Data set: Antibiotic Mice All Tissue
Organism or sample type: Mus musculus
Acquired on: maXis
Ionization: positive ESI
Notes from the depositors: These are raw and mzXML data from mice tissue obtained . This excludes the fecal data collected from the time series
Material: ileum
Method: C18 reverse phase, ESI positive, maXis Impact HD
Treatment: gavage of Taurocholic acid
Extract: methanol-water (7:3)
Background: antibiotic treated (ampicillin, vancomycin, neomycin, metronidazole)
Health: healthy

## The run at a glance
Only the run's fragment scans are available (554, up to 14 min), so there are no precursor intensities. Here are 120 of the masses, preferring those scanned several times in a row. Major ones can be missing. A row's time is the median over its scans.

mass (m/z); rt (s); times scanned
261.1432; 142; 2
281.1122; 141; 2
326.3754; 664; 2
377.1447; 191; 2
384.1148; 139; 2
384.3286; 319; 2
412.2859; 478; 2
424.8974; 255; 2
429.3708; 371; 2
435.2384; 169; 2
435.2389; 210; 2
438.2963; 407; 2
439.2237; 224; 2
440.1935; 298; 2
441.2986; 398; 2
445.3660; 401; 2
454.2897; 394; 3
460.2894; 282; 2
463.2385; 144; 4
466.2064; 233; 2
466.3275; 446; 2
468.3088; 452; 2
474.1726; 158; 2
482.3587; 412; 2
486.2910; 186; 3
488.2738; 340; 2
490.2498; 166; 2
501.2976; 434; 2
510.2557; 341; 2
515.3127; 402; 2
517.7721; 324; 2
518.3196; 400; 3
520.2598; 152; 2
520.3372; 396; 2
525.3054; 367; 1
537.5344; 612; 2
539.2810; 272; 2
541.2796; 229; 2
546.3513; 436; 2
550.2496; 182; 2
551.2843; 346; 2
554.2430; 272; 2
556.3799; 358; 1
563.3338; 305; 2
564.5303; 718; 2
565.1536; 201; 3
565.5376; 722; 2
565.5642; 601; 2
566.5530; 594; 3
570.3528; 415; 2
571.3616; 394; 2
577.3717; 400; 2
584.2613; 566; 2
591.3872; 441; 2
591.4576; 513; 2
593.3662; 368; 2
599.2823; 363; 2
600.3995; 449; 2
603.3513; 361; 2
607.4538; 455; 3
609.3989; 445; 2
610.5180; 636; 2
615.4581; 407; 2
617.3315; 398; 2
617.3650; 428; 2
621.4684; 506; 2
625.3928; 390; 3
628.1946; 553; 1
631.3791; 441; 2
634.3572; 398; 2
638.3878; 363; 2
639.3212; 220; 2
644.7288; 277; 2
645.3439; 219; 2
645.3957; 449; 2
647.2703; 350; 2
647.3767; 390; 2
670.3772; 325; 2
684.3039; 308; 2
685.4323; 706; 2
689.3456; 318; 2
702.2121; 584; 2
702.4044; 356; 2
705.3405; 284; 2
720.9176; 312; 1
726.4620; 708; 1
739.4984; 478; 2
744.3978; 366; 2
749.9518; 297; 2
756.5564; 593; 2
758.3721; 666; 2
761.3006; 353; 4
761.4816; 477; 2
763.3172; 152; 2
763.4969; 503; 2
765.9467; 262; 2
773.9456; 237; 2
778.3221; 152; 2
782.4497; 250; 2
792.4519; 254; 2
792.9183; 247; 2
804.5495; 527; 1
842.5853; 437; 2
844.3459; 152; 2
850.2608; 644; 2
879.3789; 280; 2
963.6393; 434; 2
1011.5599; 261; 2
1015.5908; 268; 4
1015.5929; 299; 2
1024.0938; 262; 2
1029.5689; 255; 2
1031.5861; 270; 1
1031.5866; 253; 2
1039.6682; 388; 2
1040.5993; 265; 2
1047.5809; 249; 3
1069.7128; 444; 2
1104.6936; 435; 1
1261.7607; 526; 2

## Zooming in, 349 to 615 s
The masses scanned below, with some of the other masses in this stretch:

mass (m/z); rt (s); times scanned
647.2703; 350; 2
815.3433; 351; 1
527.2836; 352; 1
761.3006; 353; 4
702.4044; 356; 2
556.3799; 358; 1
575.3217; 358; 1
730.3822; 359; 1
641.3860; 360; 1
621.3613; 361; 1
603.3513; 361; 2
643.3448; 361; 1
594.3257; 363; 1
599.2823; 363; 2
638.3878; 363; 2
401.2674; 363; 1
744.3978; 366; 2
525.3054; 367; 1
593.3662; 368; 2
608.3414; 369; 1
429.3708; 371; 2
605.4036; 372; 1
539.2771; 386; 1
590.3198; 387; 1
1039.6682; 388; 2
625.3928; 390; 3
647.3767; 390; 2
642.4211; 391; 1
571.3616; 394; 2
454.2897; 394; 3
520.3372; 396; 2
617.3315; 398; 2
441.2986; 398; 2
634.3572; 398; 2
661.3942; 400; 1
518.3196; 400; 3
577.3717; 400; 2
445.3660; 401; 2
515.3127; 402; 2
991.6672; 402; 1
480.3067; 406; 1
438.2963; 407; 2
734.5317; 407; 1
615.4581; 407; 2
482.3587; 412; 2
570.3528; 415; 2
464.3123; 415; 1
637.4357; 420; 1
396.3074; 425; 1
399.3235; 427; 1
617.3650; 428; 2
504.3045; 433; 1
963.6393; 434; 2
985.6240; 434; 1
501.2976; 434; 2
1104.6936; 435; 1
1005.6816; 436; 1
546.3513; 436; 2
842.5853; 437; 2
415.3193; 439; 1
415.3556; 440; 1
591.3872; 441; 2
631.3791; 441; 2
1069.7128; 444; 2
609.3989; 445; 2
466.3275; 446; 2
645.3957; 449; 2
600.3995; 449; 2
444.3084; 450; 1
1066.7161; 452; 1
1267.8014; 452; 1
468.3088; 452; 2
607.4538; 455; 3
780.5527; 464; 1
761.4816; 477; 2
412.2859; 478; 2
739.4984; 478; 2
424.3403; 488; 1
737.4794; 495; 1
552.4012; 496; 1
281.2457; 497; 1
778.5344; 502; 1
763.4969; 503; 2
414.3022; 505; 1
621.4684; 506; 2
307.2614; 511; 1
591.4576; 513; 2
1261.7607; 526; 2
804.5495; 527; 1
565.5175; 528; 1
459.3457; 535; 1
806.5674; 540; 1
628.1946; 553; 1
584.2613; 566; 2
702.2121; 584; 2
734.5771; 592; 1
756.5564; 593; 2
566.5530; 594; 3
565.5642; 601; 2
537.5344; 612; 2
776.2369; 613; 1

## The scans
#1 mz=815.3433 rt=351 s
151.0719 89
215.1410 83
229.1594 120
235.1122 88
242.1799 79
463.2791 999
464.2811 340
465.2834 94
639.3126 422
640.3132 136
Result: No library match. Formula: undetermined. Mass differences fit C6H8O6 to 639.3126.

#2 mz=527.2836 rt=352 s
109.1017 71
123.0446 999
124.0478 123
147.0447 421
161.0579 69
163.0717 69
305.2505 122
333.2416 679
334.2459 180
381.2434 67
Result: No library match. Formula: undetermined. Low-mass fragments fit 123.0446 C7H7O2+, 109.1017 C8H13+.

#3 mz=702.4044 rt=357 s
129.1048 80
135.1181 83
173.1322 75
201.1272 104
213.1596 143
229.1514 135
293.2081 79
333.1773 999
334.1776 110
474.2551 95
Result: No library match. Formula: undetermined. Low-mass fragments fit 173.1322 C13H17+.

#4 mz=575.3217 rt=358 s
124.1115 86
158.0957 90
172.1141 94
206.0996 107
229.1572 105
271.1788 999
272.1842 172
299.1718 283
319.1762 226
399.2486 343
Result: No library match. Formula: undetermined. Low-mass fragments fit 158.0957 C11H12N+, 124.1115 C8H14N+.

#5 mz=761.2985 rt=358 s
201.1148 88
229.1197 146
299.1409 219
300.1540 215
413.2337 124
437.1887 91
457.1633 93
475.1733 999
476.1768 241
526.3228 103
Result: Best ion formula, uncertain: C39H45N4O12+. This scan alone may not settle the call. (p = 0.53).
Chance of each structure for C39H44N4O12 [M+H]+: Bilirubin glucuronide, C=CC1=C(C)C(=Cc2[nH]c(Cc3[nH]c(C=C4NC(=O)C(C)=C4C=C)c(C)c3CCC(=O)O)c(CCC(=O)OC3OC(C(=O)O)C(O)C(O)C3O)c2C)NC1=O 0.17; mono(glucosyluronic acid)bilirubin, C=CC1=C(C)C(=Cc2[nH]c(Cc3[nH]c(C=C4NC(=O)C(C)=C4C=C)c(C)c3CCC(=O)OC3OC(C(=O)O)C(O)C(O)C3O)c(CCC(=O)O)c2C)NC1=O 0.07; C=CC1=C(C)C(=Cc2[nH]c(Cc3[nH]c(C=C4NC(=O)C(C)=C4C=C)c(C)c3CCC(=O)O)c(CCC(=O)OC3C(O)OC(C(=O)O)C(O)C3O)c2C)NC1=O 0.04; none of these 0.72
Annotated peaks: 457.1633 C28H25O6+; 413.2337 C26H29N4O+; 300.1540 C13H22N3O5+; 229.1197 C13H15N3O+•

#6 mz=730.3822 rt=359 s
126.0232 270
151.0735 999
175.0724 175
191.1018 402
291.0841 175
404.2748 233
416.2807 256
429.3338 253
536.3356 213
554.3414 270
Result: Best ion formula, uncertain: C36H60NO12S+. This scan alone may not settle the call.

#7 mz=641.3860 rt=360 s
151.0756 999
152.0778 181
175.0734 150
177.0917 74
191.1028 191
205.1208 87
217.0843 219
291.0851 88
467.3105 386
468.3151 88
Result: C34H57O11+; most likely C34H56O11 as [M+H]+. No structure assigned. This scan alone may not settle the call. (p = 0.76).
Annotated peaks: 291.0851 C15H15O6+; 217.0843 C13H13O3+; 205.1208 C13H17O2+; 151.0756 C9H11O2+

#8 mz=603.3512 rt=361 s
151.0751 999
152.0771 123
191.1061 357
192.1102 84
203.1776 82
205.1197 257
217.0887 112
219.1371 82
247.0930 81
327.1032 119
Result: Best ion formula, uncertain: C34H51O9+. This scan alone may not settle the call. (p = 0.87).
Annotated peaks: 219.1371 C14H19O2+; 191.1061 C12H15O2+; 151.0751 C9H11O2+

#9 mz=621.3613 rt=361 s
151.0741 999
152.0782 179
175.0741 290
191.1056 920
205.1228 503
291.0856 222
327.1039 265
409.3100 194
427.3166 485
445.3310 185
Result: Best ion formula, uncertain: C34H53O10+. (p = 0.54).
Annotated peaks: 445.3310 C28H45O4+; 409.3100 C28H41O2+; 291.0856 C15H15O6+; 205.1228 C13H17O2+; 191.1056 C12H15O2+; 175.0741 C11H11O2+; 151.0741 C9H11O2+

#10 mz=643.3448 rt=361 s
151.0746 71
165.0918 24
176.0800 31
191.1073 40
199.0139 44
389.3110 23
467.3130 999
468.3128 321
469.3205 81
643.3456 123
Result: Best ion formula, uncertain: C34H52NaO10+. This scan alone may not settle the call. (p = 0.72).
Annotated peaks: 643.3456 C34H52NaO10+ (precursor); 467.3130 C28H44NaO4+; 151.0746 C9H11O2+

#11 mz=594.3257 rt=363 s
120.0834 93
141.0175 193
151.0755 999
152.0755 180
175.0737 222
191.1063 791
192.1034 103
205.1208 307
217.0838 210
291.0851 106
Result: C31H48NO10+; most likely C31H44O10 as [M+NH4]+. No structure assigned. (p = 0.92).
Annotated peaks: 291.0851 C15H15O6+; 205.1208 C13H17O2+; 191.1063 C12H15O2+; 151.0755 C9H11O2+; 141.0175 C6H5O4+

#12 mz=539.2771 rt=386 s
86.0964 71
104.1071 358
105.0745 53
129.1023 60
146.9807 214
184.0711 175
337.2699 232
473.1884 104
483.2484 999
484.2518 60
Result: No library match. Formula: undetermined. Low-mass fragments fit 129.1023 C6H13N2O+, 104.1071 C5H14NO+, 86.0964 C5H12N+.

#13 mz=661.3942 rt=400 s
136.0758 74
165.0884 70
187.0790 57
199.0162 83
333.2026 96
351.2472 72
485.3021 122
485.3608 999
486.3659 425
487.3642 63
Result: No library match. Formula: undetermined. Mass differences fit C6H8O6 to 485.3608. Low-mass fragments fit 136.0758 C8H10NO+.

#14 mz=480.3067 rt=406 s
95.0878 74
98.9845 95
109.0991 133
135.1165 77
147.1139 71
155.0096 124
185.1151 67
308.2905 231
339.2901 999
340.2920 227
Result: Fragments are those of a lysophosphatidylethanolamine. Mass fits LPE 18:1, C23H46NO7P, as [M+H]+. Double-bond position and branching are not determined.
Annotated peaks: 339.2901 C21H39O3+; 155.0096 C3H8O5P+; 135.1165 C10H15+; 98.9845 H4O4P+

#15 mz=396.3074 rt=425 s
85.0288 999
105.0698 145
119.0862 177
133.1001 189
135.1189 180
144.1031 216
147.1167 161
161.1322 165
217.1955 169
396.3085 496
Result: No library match. Formula: undetermined. Low-mass fragments fit 161.1322 C12H17+, 147.1167 C11H15+, 133.1001 C10H13+, 105.0698 C8H9+, 85.0288 C4H5O2+.

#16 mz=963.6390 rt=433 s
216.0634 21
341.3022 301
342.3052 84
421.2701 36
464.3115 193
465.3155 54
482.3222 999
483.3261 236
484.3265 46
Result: Ion formula C46H97N2O14P2+; adduct and structure open. (p = 0.95). Likely class: Glycerophospholipids.
Annotated peaks: 482.3222 C23H49NO7P+; 464.3115 C23H47NO6P+

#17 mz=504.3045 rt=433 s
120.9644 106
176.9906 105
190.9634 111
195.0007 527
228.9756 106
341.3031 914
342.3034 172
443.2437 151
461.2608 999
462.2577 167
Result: Tentatively the lipid LPE 18:0 (C23H48NO7P, [M+Na]+). (p = 0.67).
Annotated peaks: 462.2577 C20H42NNaO7P+ (C3H6 lost); 461.2608 C21H43NaO7P+ (C2H5N lost); 341.3031 C21H41O3+

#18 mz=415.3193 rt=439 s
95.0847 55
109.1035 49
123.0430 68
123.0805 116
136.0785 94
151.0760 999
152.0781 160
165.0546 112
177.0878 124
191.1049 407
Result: Best ion formula, uncertain: C27H43O3+.

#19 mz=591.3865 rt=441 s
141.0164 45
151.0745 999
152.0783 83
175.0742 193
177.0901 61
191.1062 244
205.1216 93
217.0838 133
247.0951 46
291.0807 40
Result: Ion formula C34H55O8+; adduct and structure open. (p = 0.95). Likely class: Prenol lipids.
Annotated peaks: 247.0951 C14H15O4+; 205.1216 C13H17O2+; 191.1062 C12H15O2+; 177.0901 C11H13O2+; 175.0742 C11H11O2+; 151.0745 C9H11O2+

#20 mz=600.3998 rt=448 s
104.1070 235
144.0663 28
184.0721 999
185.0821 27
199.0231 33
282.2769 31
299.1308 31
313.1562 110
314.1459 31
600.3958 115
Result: Level 3: LPC 24:4 | C32H58NO7P | [M+H]+. Double-bond position and branching are not determined.
Annotated peaks: 600.3958 C32H59NO7P+ (precursor); 184.0721 C5H15NO4P+; 104.1070 C5H14NO+

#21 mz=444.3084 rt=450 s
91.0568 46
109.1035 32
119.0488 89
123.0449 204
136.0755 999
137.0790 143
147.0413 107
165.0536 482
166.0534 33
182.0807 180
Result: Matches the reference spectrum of FA 18:2 amide of tyrosine: C27H41NO4, ion [M+H]+. Compound class: N-acyl amide.
Annotated peaks: 182.0807 C9H12NO3+; 165.0536 C9H9O3+; 136.0755 C8H10NO+; 119.0488 C8H7O+

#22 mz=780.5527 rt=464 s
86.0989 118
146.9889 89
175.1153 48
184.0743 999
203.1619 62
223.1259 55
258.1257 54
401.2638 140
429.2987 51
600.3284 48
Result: PC 36:5, C44H78NO8P, [M+H]+; phosphatidylcholine by its class-specific fragments.
Annotated peaks: 401.2638 C18H42O7P+

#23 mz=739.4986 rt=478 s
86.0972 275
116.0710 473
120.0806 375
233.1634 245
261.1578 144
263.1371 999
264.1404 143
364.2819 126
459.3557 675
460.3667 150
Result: C42H67N4O7+; most likely C42H66N4O7 as [M+H]+. No structure assigned. (p = 0.96). Likely class: Carboxylic acids and derivatives.
Annotated peaks: 460.3667 C31H46N3+; 459.3557 C28H47N2O3+; 263.1371 C14H19N2O3+; 261.1578 C15H21N2O2+; 233.1634 C14H21N2O+; 120.0806 C8H10N+; 116.0710 C5H10NO2+

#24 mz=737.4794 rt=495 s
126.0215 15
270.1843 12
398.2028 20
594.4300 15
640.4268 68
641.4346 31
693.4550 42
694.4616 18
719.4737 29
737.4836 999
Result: Best ion formula, uncertain: C40H66N4NaO7+. (p = 0.68).
Annotated peaks: 737.4836 C40H66N4NaO7+ (precursor); 719.4737 C40H64N4NaO6+ (H2O lost); 641.4346 C37H62NaO7+ (C3H4N4 lost); 594.4300 C32H61NNaO7+; 398.2028 C20H29N3NaO4+; 270.1843 C18H24NO+

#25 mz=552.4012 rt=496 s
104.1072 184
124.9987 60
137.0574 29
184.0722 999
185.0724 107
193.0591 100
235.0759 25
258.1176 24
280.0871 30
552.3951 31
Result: Level 3: LPC 20:0 | C28H58NO7P | [M+H]+.
Annotated peaks: 552.3951 C28H59NO7P+ (precursor); 184.0722 C5H15NO4P+; 124.9987 C2H6O4P+; 104.1072 C5H14NO+

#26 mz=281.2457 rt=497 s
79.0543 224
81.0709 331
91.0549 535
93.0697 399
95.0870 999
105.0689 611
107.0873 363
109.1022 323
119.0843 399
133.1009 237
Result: Best ion formula, uncertain: C18H33O2+. (p = 0.89). Likely class: Fatty Acyls. This scan alone may not settle the call.
Annotated peaks: 133.1009 C10H13+; 119.0843 C9H11+; 105.0689 C8H9+; 93.0697 C7H9+; 91.0549 C7H7+; 79.0543 C6H7+

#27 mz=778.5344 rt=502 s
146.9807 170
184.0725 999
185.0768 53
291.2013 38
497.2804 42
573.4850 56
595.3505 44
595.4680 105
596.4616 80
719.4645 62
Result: Tentatively the lipid PC 36:6 (C44H76NO8P, [M+H]+). (p = 0.63).
Annotated peaks: 719.4645 C41H68O8P+ (C3H9N lost); 596.4616 C31H67NO7P+; 573.4850 C37H65O4+; 184.0725 C5H15NO4P+

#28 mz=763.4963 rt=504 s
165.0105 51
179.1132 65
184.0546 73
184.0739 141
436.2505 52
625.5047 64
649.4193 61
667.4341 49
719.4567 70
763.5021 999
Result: Best ion formula, uncertain: C40H73N2NaO8P+. Another ion of the same compound would help confirm this. (p = 0.69).
Annotated peaks: 763.5021 C40H73N2NaO8P+ (precursor); 719.4567 C39H69NaO8P+ (CH4N2 lost); 667.4341 C37H64O8P+ (C3H9N2Na lost)

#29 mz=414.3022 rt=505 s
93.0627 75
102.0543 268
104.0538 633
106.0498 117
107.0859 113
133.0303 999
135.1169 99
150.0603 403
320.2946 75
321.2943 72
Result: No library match. Formula: undetermined. Low-mass fragments fit 135.1169 C10H15+, 107.0859 C8H11+, 106.0498 C3H8NO3+, 102.0543 C4H8NO2+.

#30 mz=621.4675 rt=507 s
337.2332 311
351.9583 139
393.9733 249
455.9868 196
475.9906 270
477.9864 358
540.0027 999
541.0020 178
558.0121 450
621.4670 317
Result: Best ion formula, uncertain: C35H66NaO7+. Another ion of the same compound would help confirm this. Much of the strong signal is not assigned to this ion.

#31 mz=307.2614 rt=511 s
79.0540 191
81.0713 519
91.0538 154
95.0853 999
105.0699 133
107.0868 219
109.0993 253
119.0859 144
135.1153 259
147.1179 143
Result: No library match. Formula: undetermined. Low-mass fragments fit 105.0699 C8H9+, 95.0853 C7H11+, 91.0538 C7H7+, 79.0540 C6H7+.

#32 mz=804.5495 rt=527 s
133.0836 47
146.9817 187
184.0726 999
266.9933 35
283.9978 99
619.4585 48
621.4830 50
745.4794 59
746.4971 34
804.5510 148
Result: C46H79NO8P+; most likely C46H78NO8P as [M+H]+. No structure assigned. (p = 0.77). Likely class: Glycerophospholipids.
Annotated peaks: 804.5510 C46H79NO8P+ (precursor); 745.4794 C43H70O8P+ (C3H9N lost); 184.0726 C5H15NO4P+

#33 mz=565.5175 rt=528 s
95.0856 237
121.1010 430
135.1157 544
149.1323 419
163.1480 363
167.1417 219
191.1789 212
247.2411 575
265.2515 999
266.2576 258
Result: Ion formula C36H69O4+; adduct and structure open. (p = 1.00). Likely class: Fatty Acyls.
Annotated peaks: 265.2515 C18H33O+; 247.2411 C18H31+; 191.1789 C14H23+; 167.1417 C11H19O+; 163.1480 C12H19+; 149.1323 C11H17+; 135.1157 C10H15+; 121.1010 C9H13+; 95.0856 C7H11+

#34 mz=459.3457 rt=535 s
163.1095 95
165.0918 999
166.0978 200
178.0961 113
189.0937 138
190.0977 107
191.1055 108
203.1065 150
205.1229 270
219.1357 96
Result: Ion formula C29H47O4+; adduct and structure open.

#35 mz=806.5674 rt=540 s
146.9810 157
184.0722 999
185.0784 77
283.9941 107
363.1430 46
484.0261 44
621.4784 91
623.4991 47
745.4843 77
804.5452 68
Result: C46H81NO8P+; most likely C46H80NO8P as [M+H]+. No structure assigned. (p = 0.90). Likely class: Glycerophospholipids.
Annotated peaks: 283.9941 C10H7NO7P+; 184.0722 C5H15NO4P+

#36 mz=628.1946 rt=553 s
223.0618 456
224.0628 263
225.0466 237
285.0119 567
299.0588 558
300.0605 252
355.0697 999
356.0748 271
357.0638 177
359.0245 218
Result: Reads as siloxane background ion. (p = 0.95)

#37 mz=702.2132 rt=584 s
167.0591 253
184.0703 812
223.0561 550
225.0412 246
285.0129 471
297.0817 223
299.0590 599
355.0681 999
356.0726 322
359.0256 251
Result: Reads as siloxane background ion. (p = 0.95)

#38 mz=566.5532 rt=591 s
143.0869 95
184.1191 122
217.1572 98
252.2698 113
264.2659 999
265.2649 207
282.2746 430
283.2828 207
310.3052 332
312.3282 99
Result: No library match. Formula: undetermined.

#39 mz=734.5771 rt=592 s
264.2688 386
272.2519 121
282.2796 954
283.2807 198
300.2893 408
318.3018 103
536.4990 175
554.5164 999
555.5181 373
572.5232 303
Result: Ion formula C40H80NO10+; adduct and structure open. (p = 1.00). Likely class: Sphingolipids.
Annotated peaks: 572.5232 C34H70NO5+; 300.2893 C18H38NO2+; 282.2796 C18H36NO+; 264.2688 C18H34N+

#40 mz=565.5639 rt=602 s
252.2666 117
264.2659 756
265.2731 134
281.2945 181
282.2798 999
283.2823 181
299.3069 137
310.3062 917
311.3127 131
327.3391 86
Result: Ion formula C36H73N2O2+; adduct and structure open. This scan alone may not settle the call. Much of the strong signal is not assigned to this ion.

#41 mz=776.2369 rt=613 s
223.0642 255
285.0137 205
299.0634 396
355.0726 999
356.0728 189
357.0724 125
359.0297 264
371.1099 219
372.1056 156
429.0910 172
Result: Reads as siloxane background ion. (p = 0.95)

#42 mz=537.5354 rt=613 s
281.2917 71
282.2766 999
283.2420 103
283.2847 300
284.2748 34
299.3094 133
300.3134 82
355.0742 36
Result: Ion formula C34H69N2O2+; adduct and structure open. This scan alone may not settle the call.

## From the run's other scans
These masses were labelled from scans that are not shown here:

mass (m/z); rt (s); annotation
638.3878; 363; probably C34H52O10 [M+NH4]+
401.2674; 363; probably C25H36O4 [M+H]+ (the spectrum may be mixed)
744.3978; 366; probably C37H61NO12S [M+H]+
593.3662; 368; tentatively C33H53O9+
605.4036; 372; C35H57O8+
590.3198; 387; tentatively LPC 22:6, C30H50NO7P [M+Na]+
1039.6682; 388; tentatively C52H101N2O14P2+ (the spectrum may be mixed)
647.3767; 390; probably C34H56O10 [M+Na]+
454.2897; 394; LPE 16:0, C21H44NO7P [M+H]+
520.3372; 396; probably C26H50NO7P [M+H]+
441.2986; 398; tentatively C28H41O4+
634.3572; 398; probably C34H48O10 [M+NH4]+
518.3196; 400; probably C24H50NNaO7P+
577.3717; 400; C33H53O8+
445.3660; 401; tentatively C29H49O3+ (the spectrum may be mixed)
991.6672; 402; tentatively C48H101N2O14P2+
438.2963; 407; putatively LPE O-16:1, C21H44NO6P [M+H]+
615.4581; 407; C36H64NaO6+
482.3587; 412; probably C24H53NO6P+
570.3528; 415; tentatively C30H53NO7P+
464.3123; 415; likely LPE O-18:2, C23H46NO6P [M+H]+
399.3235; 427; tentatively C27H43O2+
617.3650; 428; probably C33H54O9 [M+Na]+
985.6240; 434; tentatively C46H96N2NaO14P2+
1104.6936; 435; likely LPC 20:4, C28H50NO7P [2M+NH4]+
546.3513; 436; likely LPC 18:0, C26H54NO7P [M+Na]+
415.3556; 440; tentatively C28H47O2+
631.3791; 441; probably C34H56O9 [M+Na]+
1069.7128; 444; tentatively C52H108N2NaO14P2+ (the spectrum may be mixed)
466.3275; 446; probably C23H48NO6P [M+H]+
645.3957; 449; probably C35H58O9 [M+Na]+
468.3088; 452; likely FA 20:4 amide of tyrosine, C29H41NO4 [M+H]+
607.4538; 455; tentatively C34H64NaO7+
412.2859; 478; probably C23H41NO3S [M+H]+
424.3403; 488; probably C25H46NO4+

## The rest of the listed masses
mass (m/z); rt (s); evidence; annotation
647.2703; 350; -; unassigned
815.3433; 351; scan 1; unassigned
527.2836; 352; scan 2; unassigned
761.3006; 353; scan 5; tentatively C39H45N4O12+
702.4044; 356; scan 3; unassigned
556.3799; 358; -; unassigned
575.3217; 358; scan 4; unassigned
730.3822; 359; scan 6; tentatively C36H60NO12S+
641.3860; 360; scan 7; probably C34H56O11 [M+H]+
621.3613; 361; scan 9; tentatively C34H53O10+
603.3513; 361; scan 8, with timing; probably [M+H-H2O]+ of the molecule that gives 638.3878 (C34H52O10)
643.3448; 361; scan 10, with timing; probably [M+Na]+ of the molecule that gives 638.3878 (C34H52O10)
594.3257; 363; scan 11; probably C31H44O10 [M+NH4]+
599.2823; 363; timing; probably [M+Na]+ of the molecule that gives 594.3257 (C31H44O10)
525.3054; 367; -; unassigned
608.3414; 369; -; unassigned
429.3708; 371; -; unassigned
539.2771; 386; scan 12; unassigned
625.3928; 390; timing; probably [M+H]+ of the molecule that gives 647.3767 (C34H56O10)
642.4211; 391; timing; probably [M+NH4]+ of the molecule that gives 647.3767 (C34H56O10)
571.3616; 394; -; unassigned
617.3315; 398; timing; probably [M+H]+ of the molecule that gives 634.3572 (C34H48O10)
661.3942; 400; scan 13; unassigned
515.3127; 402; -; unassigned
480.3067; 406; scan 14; LPE 18:1, C23H46NO7P [M+H]+
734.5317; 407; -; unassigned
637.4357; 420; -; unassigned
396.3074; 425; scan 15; unassigned
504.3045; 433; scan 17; tentatively LPE 18:0, C23H48NO7P [M+Na]+
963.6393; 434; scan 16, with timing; probably [2M+H]+ of the molecule that gives 504.3045 (tentatively LPE 18:0)
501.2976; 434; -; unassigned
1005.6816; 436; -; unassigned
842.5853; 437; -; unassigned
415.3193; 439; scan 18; tentatively C27H43O3+
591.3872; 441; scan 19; C34H55O8+
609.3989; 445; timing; probably [M+H]+ of the molecule that gives 631.3791 (C34H56O9)
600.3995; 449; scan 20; LPC 24:4, C32H58NO7P [M+H]+
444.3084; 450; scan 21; putatively FA 18:2 amide of tyrosine, C27H41NO4 [M+H]+
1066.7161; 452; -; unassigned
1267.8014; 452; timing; probably [2M+Na]+ of the molecule that gives 645.3957 (C35H58O9)
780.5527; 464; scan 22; PC 36:5, C44H78NO8P [M+H]+
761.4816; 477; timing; probably [M+Na]+ of the molecule that gives 739.4984 (C42H66N4O7)
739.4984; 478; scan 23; probably C42H66N4O7 [M+H]+
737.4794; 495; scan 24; tentatively C40H66N4NaO7+
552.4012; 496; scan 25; LPC 20:0, C28H58NO7P [M+H]+
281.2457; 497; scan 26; tentatively C18H33O2+
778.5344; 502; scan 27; tentatively PC 36:6, C44H76NO8P [M+H]+
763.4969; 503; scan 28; tentatively C40H73N2NaO8P+
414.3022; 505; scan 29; unassigned
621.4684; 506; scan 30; tentatively C35H66NaO7+ (the spectrum may be mixed)
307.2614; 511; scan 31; unassigned
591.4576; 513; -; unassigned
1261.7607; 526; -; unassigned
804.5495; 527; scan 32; probably C46H78NO8P [M+H]+
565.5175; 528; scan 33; C36H69O4+
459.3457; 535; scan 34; probably C29H47O4+
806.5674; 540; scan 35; probably C46H80NO8P [M+H]+
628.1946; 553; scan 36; probably a siloxane background ion
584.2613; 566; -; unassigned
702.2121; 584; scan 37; probably a siloxane background ion
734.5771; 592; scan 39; C40H80NO10+
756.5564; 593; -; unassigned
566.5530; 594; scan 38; unassigned
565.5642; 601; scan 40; probably C36H73N2O2+ (the spectrum may be mixed)
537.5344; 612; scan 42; probably C34H69N2O2+
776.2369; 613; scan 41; probably a siloxane background ion

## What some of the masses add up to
- At 363 s, 2 masses probably come from one molecule, C31H44O10: 594.3257 [M+NH4]+ and 599.2823 [M+Na]+.
- At 363 s, 3 masses probably come from one molecule, C34H52O10: 638.3878 [M+NH4]+, 643.3448 [M+Na]+ and 603.3513 [M+H-H2O]+.
- At 390 s, 3 masses probably come from one molecule, C34H56O10: 647.3767 [M+Na]+, 625.3928 [M+H]+ and 642.4211 [M+NH4]+.
- At 398 s, 2 masses probably come from one molecule, C34H48O10: 634.3572 [M+NH4]+ and 617.3315 [M+H]+.
- At 433 s, 2 masses probably come from one molecule, tentatively LPE 18:0 (C23H48NO7P): 504.3045 [M+Na]+ and 963.6393 [2M+H]+.
- At 441 s, 2 masses probably come from one molecule, C34H56O9: 631.3791 [M+Na]+ and 609.3989 [M+H]+.
- At 449 s, 2 masses probably come from one molecule, C35H58O9: 645.3957 [M+Na]+ and 1267.8014 [2M+Na]+.
- At 478 s, 2 masses probably come from one molecule, C42H66N4O7: 739.4984 [M+H]+ and 761.4816 [M+Na]+.